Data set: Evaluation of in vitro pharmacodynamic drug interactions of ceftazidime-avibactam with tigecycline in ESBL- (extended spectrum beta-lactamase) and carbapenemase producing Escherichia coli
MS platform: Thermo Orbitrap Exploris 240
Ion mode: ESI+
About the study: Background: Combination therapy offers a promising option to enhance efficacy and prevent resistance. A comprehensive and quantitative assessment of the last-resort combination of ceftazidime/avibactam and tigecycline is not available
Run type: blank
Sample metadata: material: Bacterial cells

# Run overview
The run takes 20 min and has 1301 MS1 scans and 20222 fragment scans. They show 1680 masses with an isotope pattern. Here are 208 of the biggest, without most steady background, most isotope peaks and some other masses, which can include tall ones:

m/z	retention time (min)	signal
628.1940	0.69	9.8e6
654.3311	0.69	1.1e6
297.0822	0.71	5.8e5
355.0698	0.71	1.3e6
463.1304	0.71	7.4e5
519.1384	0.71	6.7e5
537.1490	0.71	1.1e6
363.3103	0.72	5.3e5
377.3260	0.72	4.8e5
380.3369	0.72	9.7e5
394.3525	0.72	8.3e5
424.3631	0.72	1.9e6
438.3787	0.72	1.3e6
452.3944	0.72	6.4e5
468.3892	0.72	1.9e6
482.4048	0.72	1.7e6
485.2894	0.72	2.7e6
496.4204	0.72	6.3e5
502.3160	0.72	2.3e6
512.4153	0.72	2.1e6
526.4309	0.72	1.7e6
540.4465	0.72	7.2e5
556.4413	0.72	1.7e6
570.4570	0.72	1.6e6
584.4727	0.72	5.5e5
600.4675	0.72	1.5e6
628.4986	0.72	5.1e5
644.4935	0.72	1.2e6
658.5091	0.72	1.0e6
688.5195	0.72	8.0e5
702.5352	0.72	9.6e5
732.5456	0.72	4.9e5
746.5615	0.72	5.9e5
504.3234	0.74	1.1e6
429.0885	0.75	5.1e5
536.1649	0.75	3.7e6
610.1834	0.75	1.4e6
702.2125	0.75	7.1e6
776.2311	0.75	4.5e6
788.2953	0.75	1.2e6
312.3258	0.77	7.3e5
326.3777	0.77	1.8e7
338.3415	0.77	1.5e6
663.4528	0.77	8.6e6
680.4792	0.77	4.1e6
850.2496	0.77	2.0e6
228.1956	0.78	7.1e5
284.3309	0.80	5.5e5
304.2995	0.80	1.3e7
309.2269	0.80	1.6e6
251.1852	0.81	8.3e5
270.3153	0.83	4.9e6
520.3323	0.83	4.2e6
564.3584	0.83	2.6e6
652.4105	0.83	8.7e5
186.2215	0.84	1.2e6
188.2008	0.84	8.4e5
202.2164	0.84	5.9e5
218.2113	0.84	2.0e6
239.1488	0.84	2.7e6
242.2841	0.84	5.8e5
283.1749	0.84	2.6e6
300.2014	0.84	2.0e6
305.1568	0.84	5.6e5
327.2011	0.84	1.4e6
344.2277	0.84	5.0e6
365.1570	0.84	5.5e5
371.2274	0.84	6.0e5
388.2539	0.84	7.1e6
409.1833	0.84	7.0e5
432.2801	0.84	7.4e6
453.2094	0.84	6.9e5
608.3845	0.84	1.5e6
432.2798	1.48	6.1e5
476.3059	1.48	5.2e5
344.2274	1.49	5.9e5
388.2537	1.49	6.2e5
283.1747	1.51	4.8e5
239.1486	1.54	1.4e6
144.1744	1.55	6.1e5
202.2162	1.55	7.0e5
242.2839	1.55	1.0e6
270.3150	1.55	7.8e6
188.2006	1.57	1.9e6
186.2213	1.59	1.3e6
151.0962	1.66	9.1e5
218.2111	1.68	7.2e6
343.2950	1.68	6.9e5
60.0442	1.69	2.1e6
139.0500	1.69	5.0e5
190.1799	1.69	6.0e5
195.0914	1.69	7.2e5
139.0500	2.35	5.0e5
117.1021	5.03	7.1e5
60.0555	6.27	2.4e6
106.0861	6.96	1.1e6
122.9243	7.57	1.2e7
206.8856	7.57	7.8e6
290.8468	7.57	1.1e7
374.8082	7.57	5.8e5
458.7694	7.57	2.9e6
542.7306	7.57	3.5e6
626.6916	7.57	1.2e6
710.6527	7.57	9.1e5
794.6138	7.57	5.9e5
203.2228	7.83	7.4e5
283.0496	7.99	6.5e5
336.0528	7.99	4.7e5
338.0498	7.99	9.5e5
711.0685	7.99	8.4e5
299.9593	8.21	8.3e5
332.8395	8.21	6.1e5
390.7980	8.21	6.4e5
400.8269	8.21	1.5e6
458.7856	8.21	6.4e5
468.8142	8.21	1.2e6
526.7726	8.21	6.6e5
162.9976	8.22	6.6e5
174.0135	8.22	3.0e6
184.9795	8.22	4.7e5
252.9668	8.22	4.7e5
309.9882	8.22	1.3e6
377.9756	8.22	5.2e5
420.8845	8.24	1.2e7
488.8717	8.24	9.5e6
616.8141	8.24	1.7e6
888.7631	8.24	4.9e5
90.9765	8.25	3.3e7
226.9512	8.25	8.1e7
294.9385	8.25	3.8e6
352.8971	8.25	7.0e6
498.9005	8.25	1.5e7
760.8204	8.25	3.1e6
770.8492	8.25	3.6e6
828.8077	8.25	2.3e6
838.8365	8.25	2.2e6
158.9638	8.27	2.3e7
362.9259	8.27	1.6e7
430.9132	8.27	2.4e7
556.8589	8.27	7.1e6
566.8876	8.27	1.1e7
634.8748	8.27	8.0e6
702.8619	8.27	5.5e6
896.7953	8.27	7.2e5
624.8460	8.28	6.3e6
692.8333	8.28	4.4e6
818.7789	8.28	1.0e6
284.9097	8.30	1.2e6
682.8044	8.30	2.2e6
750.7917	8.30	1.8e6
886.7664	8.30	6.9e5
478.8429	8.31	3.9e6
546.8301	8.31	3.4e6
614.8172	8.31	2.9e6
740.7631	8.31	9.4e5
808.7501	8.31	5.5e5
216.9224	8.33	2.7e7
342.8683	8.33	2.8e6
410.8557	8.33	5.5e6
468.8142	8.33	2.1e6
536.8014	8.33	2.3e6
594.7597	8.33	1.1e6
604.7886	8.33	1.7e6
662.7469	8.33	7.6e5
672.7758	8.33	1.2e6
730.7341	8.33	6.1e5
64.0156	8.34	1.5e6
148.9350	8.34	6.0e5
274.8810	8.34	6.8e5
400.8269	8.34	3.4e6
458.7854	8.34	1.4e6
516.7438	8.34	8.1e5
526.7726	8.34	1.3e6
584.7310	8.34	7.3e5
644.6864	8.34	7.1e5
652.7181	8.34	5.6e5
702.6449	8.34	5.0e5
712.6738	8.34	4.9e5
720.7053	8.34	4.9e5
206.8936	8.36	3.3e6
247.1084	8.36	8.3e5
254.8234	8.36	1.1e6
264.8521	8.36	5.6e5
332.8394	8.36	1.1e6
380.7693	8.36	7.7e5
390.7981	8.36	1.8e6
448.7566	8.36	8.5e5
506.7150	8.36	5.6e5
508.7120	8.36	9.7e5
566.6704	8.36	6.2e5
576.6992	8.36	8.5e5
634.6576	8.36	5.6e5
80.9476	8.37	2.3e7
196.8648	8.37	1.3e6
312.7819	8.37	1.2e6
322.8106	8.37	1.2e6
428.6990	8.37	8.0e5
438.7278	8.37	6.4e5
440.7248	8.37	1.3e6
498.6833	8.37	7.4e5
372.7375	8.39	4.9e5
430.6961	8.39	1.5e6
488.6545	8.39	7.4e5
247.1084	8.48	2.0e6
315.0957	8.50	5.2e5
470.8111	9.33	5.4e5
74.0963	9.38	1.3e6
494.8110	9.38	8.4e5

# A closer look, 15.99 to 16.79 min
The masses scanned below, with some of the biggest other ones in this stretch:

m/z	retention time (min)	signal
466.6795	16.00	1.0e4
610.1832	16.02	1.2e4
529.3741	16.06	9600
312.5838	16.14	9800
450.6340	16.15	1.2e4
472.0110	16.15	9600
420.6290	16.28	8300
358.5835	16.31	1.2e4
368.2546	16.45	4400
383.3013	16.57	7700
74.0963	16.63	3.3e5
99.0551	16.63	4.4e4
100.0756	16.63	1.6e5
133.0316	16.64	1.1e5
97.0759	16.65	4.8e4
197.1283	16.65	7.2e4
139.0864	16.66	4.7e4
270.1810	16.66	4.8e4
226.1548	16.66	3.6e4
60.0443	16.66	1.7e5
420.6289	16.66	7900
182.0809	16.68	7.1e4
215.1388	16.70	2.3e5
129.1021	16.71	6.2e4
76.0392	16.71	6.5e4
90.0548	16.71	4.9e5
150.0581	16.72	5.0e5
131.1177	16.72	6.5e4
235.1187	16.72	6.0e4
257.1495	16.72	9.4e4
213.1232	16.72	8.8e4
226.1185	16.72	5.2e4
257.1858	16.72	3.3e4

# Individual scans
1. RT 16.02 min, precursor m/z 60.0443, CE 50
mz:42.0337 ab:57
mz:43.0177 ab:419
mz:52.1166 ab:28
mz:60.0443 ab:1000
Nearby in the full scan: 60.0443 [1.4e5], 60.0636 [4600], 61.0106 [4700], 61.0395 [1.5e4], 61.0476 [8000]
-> Likely Acetamide, CC(N)=O (C2H5NO, [M+H]+). Estimated probability 0.81. Class: Carboximidic acids and derivatives.
Ranked candidates for C2H5NO [M+H]+:
81% Acetamide, CC(N)=O
19% something else
Annotated peaks:
42.0337 = C2H4N+ loss of H2O
43.0177 = C2H3O+ loss of NH3
60.0443 = precursor

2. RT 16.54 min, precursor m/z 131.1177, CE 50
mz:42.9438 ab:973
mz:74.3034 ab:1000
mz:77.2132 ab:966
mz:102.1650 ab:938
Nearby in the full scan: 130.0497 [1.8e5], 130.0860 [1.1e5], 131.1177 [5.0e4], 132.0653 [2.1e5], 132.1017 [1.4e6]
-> Ion formula C6H15N2O+; adduct and structure open. A better scan would help confirm this. Much of the strong signal is not assigned to this ion.

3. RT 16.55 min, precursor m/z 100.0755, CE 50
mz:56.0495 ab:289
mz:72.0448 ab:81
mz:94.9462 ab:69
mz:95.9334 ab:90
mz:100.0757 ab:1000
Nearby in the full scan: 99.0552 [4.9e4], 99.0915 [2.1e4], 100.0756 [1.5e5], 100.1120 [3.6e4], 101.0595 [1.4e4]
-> Ion formula C5H10NO+; adduct and structure open. Estimated probability 1.00.
Ranked candidates for C5H11NO2 [M+H-H2O]+:
26% 5-aminopentanoate, NCCCCC(=O)O
74% something else
Annotated peaks:
56.0495 = C3H6N+ loss of C2H4O
72.0448 = C3H6NO+ loss of C2H4
100.0757 = precursor

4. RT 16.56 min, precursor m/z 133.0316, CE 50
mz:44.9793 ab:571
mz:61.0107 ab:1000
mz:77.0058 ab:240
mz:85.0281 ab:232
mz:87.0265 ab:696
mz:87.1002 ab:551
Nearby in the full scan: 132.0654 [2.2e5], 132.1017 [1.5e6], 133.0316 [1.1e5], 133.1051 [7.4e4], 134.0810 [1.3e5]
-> Ion formula C5H9O2S+; adduct and structure open. Estimated probability 1.00.
Annotated peaks:
44.9793 = CHS+ loss of C4H8O2
61.0107 = C2H5S+ loss of C3H4O2
77.0058 = C2H5OS+ loss of C3H4O
85.0281 = C4H5O2+ loss of CH4S
87.0265 = C4H7S+ loss of CH2O2

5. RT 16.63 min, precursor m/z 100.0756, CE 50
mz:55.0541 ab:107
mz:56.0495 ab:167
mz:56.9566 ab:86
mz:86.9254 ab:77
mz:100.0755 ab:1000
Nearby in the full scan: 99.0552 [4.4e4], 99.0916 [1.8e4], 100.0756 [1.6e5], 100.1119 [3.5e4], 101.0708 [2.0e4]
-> Ion formula C5H10NO+; adduct and structure open. Estimated probability 1.00.
Ranked candidates for C5H11NO2 [M+H-H2O]+:
26% 5-aminopentanoate, NCCCCC(=O)O
74% something else
Annotated peaks:
55.0541 = C4H7+ loss of CH3NO
56.0495 = C3H6N+ loss of C2H4O
100.0755 = precursor

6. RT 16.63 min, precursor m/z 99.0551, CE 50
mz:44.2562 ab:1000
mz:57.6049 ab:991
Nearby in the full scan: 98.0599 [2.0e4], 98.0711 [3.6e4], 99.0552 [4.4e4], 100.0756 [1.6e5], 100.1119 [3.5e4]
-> Best ion formula, uncertain: C4H7N2O+. May be an in-source fragment. Much of the strong signal is not assigned to this ion.

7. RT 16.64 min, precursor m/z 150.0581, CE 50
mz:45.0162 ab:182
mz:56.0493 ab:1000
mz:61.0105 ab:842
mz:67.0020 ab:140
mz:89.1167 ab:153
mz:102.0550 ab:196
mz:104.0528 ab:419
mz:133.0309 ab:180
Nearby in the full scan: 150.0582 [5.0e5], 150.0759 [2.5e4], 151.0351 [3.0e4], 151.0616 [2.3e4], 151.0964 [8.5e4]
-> [M+H]+, C5H11NO2S, NC(CCSC)C(=O)O, Methionine [level 2].
Annotated peaks:
56.0493 = C3H6N+ loss of C2H6O2S
61.0105 = C2H5S+ loss of C3H7NO2
102.0550 = C4H8NO2+ loss of CH4S
104.0528 = C4H10NS+ loss of CH2O2
133.0309 = C5H9O2S+ loss of NH3

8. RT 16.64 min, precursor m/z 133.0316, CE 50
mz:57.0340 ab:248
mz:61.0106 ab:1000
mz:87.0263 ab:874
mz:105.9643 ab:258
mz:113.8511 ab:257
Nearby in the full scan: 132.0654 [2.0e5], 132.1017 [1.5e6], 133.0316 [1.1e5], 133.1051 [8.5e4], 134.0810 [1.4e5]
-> Ion formula C5H9O2S+; adduct and structure open. Estimated probability 0.96.
Annotated peaks:
57.0340 = C3H5O+ loss of C2H4OS
61.0106 = C2H5S+ loss of C3H4O2
87.0263 = C4H7S+ loss of CH2O2

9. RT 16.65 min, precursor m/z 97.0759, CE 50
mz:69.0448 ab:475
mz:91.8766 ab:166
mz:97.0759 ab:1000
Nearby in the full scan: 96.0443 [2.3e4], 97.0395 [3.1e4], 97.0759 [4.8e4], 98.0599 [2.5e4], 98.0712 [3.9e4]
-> Ion formula C5H9N2+; adduct and structure open. Another ion of the same compound would help confirm this. Estimated probability 0.94.
Annotated peaks:
69.0448 = C3H5N2+ loss of C2H4
97.0759 = precursor

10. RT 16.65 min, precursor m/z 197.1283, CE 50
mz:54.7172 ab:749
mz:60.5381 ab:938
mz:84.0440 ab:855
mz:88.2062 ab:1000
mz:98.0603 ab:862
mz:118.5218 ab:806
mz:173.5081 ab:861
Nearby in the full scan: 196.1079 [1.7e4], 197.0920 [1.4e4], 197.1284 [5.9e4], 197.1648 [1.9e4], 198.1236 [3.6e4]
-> Ion formula C10H17N2O2+; adduct and structure open. A better scan would help confirm this. Much of the strong signal is not assigned to this ion.

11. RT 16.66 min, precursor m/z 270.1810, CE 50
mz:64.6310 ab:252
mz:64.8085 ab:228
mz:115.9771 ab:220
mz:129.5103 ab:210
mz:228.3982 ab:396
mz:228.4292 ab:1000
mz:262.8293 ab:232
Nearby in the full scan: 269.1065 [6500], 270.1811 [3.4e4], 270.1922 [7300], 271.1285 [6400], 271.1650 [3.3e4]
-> Best ion formula, uncertain: C13H24N3O3+. A better scan would help confirm this. Much of the strong signal is not assigned to this ion.

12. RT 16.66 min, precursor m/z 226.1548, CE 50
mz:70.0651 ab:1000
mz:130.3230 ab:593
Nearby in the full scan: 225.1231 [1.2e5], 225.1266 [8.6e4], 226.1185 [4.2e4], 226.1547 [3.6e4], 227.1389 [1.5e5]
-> Likely formula C11H19N3O2 ([M+H]+, ion C11H20N3O2+). Estimated probability 0.90. Class: Carboxylic acids and derivatives. A better scan would help confirm this. The spectrum may be mixed.
Ranked candidates for C11H19N3O2 [M+H]+:
28% NCCCCC1NC(=O)C2CCCN2C1=O
72% something else
Annotated peaks:
70.0651 = C4H8N+

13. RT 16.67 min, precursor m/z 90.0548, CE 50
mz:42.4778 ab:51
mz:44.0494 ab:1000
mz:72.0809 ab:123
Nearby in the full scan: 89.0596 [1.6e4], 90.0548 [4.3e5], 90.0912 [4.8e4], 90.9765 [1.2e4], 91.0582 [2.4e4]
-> [M+H]+ of C3H7NO2; best candidate, uncertain: Alanine, CC(N)C(=O)O. Estimated probability 0.51. Class: Carboxylic acids and derivatives.
Ranked candidates for C3H7NO2 [M+H]+:
51% Alanine, CC(N)C(=O)O
13% Sarcosine, CNCC(=O)O
36% something else
Annotated peaks:
44.0494 = C2H6N+ loss of CH2O2

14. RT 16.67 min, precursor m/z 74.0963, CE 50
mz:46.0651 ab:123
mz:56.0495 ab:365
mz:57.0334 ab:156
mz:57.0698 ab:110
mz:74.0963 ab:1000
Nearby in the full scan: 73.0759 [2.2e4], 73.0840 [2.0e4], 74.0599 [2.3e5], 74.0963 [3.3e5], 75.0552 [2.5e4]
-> Likely formula C4H11N ([M+H]+, ion C4H12N+).

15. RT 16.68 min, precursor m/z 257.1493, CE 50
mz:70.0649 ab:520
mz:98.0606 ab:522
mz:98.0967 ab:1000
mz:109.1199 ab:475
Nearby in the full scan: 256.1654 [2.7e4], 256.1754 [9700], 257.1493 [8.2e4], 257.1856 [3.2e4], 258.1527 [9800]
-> Best ion formula, uncertain: C12H21N2O4+. Estimated probability 0.69.
Annotated peaks:
70.0649 = C4H8N+
98.0606 = C5H8NO+
98.0967 = C6H12N+

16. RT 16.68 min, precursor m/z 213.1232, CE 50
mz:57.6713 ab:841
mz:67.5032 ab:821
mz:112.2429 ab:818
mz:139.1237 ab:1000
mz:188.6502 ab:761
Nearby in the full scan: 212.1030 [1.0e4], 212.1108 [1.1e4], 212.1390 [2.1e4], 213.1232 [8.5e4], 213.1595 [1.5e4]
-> Ion formula C10H17N2O3+; adduct and structure open. A better scan would help confirm this. Much of the strong signal is not assigned to this ion.

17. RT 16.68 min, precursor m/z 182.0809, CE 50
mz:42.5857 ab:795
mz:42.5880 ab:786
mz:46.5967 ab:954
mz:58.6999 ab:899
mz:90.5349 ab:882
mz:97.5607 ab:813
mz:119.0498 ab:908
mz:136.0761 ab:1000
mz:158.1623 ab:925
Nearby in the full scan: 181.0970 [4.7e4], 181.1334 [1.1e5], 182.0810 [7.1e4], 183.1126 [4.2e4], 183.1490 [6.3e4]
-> Likely formula C9H11NO3 ([M+H]+, ion C9H12NO3+). Much of the strong signal is not assigned to this ion. The spectrum may be mixed.

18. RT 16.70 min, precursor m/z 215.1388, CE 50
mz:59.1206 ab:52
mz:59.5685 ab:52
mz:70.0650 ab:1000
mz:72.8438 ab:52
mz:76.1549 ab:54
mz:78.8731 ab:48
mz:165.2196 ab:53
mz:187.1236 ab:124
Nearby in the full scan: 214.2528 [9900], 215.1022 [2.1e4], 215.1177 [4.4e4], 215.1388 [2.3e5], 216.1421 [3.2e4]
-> Best ion formula, uncertain: C10H19N2O3+. Estimated probability 0.88. Class: Carboxylic acids and derivatives.
Annotated peaks:
70.0650 = C4H8N+

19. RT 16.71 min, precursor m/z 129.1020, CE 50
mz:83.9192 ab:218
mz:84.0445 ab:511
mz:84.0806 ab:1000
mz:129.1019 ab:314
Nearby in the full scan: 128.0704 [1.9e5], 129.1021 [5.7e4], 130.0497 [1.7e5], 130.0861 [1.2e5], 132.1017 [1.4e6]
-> Likely formula C6H12N2O ([M+H]+, ion C6H13N2O+). Estimated probability 0.85. Class: Carboxylic acids and derivatives.
Ranked candidates for C6H12N2O [M+H]+:
25% NC1CCCCNC1=O
75% something else
Annotated peaks:
84.0445 = C4H6NO+ loss of C2H7N
84.0806 = C5H10N+ loss of CH3NO
129.1019 = precursor

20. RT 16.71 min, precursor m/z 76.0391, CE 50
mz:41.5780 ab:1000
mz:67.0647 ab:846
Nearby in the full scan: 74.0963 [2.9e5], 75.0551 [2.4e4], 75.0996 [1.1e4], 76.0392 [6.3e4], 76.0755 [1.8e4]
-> Best ion formula, uncertain: C2H6NO2+. A better scan would help confirm this. Much of the strong signal is not assigned to this ion.

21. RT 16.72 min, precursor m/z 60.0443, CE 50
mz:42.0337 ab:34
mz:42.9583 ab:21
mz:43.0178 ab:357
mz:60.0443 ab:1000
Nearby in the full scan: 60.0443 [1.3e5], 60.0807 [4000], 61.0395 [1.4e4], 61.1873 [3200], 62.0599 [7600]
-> Ion formula C2H6NO+; adduct and structure open. Estimated probability 0.99.
Ranked candidates for C2H5NO [M+H]+:
5% N-Methylformamide, CNC=O
4% Acetamide, CC(N)=O
4% Aminoacetaldehyde, NCC=O
87% something else
Annotated peaks:
42.0337 = C2H4N+ loss of H2O
43.0178 = C2H3O+ loss of NH3
60.0443 = precursor

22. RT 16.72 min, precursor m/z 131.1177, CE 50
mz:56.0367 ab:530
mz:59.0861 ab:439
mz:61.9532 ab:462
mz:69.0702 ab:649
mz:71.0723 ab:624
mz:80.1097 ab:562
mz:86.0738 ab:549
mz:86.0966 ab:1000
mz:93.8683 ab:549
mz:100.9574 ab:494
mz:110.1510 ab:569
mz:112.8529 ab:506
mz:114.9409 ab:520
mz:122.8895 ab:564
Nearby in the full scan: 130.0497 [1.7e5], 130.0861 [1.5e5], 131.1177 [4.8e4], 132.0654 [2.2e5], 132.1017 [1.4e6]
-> Best ion formula, uncertain: C6H15N2O+.

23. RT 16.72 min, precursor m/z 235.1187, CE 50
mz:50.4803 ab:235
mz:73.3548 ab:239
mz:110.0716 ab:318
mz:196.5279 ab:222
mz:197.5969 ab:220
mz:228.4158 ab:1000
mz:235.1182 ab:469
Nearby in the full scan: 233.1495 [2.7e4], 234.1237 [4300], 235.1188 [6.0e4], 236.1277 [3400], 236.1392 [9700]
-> Ion formula C11H15N4O2+; adduct and structure open. A better scan would help confirm this. Much of the strong signal is not assigned to this ion.

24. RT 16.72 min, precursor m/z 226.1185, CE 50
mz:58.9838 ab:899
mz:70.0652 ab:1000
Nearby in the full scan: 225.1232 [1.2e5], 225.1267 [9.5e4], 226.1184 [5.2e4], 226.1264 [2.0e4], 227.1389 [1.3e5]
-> Ion formula C10H16N3O3+; adduct and structure open. Another ion of the same compound would help confirm this. Estimated probability 0.98. The spectrum may be mixed.
Annotated peaks:
70.0652 = C4H8N+

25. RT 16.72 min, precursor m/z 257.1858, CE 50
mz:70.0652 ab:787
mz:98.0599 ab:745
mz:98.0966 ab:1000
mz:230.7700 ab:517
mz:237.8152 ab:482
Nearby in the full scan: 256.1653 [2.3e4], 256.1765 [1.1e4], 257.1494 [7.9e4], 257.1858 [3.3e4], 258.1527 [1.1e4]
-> Ion formula C13H25N2O3+; adduct and structure open. A better scan would help confirm this. Estimated probability 0.95. The spectrum may be mixed.
Annotated peaks:
70.0652 = C4H8N+
98.0599 = C5H8NO+
98.0966 = C6H12N+

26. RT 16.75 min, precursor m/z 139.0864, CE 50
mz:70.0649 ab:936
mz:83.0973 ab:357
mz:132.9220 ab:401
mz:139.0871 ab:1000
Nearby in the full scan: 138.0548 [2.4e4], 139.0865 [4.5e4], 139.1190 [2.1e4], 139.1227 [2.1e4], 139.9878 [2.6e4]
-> Likely formula C7H10N2O ([M+H]+, ion C7H11N2O+). Estimated probability 0.82. The spectrum may be mixed.
Annotated peaks:
70.0649 = C4H8N+ loss of C3H3NO
139.0871 = precursor

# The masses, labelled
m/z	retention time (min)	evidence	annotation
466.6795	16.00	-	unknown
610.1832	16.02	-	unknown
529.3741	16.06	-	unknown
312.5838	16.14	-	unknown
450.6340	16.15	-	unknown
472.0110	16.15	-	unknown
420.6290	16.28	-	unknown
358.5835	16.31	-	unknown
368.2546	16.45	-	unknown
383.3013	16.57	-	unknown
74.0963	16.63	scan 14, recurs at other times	probably C4H11N [M+H]+ (perhaps background, or a peak's tail)
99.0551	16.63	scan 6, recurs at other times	tentatively C4H7N2O+ (the spectrum may be mixed) (perhaps background, or a peak's tail)
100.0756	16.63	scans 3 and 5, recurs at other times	C5H10NO+ (perhaps background, or a peak's tail)
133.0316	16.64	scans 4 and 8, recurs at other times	C5H9O2S+ (perhaps background, or a peak's tail)
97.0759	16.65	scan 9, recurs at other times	probably C5H9N2+ (perhaps background, or a peak's tail)
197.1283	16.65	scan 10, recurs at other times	probably C10H17N2O2+ (the spectrum may be mixed) (perhaps background, or a peak's tail)
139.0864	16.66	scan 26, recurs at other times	probably C7H10N2O [M+H]+ (the spectrum may be mixed) (perhaps background, or a peak's tail)
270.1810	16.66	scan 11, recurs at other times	tentatively C13H24N3O3+ (the spectrum may be mixed) (perhaps background, or a peak's tail)
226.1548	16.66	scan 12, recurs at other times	probably C11H19N3O2 [M+H]+ (the spectrum may be mixed) (perhaps background, or a peak's tail)
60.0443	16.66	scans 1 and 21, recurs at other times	likely Acetamide, C2H5NO [M+H]+ (perhaps background, or a peak's tail)
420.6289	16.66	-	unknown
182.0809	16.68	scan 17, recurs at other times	probably C9H11NO3 [M+H]+ (the spectrum may be mixed) (perhaps background, or a peak's tail)
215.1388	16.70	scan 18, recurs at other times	tentatively C10H19N2O3+ (perhaps background, or a peak's tail)
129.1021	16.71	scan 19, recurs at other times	probably C6H12N2O [M+H]+ (perhaps background, or a peak's tail)
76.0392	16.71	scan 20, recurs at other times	tentatively C2H6NO2+ (the spectrum may be mixed) (perhaps background, or a peak's tail)
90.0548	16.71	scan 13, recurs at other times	tentatively Alanine, C3H7NO2 [M+H]+ (perhaps background, or a peak's tail)
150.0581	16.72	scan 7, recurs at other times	putatively Methionine, C5H11NO2S [M+H]+ (perhaps background, or a peak's tail)
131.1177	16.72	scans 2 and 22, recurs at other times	probably C6H15N2O+ (the spectrum may be mixed) (perhaps background, or a peak's tail)
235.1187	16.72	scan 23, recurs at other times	probably C11H15N4O2+ (the spectrum may be mixed) (perhaps background, or a peak's tail)
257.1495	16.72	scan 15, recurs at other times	tentatively C12H21N2O4+ (perhaps background, or a peak's tail)
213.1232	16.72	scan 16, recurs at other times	probably C10H17N2O3+ (the spectrum may be mixed) (perhaps background, or a peak's tail)
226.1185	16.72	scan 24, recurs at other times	probably C10H16N3O3+ (the spectrum may be mixed) (perhaps background, or a peak's tail)
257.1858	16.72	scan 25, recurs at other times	probably C13H25N2O3+ (the spectrum may be mixed) (perhaps background, or a peak's tail)